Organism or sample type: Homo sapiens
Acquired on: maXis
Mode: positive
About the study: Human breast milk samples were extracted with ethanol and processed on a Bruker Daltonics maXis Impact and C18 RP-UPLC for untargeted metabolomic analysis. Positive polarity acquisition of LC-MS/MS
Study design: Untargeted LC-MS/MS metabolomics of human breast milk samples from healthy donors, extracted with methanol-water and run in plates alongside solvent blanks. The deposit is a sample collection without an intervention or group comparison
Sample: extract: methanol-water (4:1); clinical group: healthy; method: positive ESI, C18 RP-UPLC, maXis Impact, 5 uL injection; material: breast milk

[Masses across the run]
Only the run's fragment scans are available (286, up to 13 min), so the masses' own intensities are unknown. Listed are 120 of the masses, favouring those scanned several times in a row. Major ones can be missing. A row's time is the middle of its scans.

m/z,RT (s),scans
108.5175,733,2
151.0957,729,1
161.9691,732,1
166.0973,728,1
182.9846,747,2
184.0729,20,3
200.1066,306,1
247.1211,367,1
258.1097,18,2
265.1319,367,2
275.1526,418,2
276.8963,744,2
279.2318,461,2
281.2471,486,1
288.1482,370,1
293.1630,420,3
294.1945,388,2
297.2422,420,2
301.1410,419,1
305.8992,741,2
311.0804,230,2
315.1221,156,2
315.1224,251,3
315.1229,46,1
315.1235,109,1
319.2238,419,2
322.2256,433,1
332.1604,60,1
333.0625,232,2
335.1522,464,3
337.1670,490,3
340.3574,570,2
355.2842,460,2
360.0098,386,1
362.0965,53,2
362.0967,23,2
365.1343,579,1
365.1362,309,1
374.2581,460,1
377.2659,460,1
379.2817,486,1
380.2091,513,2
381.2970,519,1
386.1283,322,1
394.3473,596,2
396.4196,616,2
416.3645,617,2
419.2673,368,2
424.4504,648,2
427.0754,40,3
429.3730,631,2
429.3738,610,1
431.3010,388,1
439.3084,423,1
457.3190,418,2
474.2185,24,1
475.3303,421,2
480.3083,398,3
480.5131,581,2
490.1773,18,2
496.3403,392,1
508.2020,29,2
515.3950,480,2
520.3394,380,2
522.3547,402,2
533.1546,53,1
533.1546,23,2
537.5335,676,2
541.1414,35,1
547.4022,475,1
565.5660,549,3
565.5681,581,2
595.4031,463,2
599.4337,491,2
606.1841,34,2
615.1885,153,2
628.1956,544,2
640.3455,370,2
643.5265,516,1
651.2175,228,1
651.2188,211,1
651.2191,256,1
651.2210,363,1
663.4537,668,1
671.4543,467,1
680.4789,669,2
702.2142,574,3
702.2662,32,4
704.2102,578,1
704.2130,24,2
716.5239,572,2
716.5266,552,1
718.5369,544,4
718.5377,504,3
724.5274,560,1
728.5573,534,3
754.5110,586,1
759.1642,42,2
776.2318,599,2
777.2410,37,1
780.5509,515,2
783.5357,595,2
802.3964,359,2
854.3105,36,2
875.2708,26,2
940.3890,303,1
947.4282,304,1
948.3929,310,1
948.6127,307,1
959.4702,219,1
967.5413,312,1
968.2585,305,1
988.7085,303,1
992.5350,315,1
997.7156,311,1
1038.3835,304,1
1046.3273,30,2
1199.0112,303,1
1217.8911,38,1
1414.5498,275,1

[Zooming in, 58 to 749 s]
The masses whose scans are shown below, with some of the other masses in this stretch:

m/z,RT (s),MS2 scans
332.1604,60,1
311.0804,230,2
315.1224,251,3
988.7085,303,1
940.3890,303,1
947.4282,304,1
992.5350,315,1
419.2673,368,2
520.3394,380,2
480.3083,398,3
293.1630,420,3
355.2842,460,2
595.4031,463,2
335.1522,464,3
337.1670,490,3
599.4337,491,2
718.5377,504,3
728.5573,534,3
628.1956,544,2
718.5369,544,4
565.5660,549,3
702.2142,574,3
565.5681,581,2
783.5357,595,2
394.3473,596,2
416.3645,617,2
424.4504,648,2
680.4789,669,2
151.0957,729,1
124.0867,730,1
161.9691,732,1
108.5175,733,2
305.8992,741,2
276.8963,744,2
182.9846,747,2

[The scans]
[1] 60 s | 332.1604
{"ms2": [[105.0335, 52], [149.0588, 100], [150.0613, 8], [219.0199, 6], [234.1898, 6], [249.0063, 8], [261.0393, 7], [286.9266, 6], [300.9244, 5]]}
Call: Tentative composition C17H22N3O4+. Another ion of the same compound would help confirm this.
Peaks:
- 105.0335 C7H5O+
- 149.0588 C9H9O2+

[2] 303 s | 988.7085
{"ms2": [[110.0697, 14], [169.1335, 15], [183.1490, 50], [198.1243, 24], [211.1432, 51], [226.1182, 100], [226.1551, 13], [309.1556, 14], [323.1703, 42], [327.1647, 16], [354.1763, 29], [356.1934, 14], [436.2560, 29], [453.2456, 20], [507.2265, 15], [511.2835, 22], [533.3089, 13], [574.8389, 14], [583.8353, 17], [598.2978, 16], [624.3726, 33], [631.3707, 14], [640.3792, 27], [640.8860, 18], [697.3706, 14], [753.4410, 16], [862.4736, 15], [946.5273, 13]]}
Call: Small ions: 169.1335 C9H17N2O+.

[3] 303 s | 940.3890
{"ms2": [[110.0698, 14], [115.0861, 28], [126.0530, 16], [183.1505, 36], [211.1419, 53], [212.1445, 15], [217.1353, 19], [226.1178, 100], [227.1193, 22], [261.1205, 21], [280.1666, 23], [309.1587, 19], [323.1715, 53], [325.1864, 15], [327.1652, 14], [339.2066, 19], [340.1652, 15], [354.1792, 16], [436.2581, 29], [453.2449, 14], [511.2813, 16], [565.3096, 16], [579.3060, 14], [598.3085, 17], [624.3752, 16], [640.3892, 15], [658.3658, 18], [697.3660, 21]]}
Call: Small ions: 115.0861 C5H11N2O+.

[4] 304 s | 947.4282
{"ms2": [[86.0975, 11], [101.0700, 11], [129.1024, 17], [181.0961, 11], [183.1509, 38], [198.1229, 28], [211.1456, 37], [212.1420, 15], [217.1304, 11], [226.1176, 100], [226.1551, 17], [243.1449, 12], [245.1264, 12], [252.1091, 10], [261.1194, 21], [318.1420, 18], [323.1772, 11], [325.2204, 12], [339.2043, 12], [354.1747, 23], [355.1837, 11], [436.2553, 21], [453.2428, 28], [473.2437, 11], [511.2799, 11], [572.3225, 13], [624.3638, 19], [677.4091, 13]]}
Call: Small ions: 129.1024 C6H13N2O+, 101.0700 C4H9N2O+.

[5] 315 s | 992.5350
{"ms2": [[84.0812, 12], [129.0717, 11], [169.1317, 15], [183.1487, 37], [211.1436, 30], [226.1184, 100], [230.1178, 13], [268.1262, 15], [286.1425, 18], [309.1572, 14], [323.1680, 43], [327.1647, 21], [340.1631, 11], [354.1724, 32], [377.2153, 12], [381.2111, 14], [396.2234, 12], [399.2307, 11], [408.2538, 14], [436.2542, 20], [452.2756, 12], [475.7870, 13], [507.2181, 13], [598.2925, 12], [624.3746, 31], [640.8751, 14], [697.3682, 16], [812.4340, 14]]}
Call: Small ions: 84.0812 C5H10N+.

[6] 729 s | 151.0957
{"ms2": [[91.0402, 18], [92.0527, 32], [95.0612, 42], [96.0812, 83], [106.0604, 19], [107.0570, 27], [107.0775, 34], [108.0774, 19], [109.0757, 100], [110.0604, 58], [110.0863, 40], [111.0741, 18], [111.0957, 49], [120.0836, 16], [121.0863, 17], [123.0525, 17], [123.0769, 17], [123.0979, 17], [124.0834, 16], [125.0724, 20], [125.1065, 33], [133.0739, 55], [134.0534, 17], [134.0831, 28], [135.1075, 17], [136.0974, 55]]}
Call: Tentative composition C6H15O4+. A better scan would help confirm this. Much of the strong signal is not assigned to this ion.

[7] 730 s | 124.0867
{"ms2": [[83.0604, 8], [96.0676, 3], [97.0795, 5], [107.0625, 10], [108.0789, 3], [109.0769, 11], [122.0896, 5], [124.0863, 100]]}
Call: The ion is C6H10N3+.

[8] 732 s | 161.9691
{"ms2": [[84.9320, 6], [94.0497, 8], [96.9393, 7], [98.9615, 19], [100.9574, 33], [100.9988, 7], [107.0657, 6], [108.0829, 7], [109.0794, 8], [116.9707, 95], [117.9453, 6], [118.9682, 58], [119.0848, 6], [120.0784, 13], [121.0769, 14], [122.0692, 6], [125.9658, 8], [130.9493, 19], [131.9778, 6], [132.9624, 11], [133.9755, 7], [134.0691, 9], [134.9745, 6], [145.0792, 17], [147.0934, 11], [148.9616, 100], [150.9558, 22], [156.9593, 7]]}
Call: Likely inorganic or metal-containing ion.

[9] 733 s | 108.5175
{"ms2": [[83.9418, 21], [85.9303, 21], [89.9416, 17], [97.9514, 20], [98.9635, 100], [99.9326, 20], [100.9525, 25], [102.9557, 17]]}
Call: Likely inorganic or metal-containing ion. A better scan would help confirm this.

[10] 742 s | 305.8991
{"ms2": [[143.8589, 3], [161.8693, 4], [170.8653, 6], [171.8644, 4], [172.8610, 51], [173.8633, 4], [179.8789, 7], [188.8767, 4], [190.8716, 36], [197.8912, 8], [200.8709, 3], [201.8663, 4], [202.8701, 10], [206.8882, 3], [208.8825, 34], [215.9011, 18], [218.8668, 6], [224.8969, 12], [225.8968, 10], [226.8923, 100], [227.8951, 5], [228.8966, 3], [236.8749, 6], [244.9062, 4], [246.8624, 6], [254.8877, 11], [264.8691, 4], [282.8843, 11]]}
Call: Likely inorganic or metal-containing ion.

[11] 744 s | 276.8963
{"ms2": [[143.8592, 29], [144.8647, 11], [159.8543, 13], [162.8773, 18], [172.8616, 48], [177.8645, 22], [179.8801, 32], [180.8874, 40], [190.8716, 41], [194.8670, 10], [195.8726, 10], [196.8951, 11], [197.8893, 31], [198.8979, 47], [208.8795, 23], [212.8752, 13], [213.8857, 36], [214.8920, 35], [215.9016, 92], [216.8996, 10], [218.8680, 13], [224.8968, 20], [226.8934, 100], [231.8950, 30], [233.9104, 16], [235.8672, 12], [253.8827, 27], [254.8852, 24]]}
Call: Likely inorganic or metal-containing ion.

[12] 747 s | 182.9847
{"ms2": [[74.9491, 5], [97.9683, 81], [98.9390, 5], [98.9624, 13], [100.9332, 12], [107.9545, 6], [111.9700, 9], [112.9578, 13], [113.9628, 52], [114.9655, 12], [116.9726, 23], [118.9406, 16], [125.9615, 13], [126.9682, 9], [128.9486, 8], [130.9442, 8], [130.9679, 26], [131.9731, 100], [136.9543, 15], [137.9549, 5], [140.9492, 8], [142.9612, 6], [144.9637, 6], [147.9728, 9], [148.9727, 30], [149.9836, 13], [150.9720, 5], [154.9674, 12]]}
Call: Likely inorganic or metal-containing ion.

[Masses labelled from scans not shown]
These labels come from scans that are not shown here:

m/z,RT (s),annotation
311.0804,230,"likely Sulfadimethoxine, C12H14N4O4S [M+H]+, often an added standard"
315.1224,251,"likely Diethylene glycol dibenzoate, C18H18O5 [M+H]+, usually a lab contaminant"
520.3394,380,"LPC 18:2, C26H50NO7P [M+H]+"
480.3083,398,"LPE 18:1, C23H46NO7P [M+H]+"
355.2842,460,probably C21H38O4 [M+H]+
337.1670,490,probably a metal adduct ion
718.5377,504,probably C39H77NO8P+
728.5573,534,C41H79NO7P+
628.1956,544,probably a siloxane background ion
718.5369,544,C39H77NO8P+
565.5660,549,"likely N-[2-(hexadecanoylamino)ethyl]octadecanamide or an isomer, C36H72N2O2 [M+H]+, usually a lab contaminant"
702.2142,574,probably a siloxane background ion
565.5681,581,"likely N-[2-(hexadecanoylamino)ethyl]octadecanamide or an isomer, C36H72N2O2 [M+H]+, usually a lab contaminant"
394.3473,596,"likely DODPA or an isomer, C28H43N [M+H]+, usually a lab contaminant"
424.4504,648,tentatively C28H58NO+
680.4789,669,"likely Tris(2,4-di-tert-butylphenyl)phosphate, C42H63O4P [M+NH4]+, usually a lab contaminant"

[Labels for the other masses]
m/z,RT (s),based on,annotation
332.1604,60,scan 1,tentatively C17H22N3O4+
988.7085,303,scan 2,unknown
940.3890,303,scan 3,unknown
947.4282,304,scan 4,unknown
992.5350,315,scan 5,unknown
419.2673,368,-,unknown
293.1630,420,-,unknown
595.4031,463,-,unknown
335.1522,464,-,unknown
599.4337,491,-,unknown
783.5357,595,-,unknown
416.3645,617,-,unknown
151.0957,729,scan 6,tentatively C6H15O4+ (the spectrum may be mixed)
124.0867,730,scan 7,probably C6H10N3+
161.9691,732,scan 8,probably an inorganic or metal-containing ion
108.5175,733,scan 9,probably an inorganic or metal-containing ion
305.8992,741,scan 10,probably an inorganic or metal-containing ion
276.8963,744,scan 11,probably an inorganic or metal-containing ion
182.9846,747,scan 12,probably an inorganic or metal-containing ion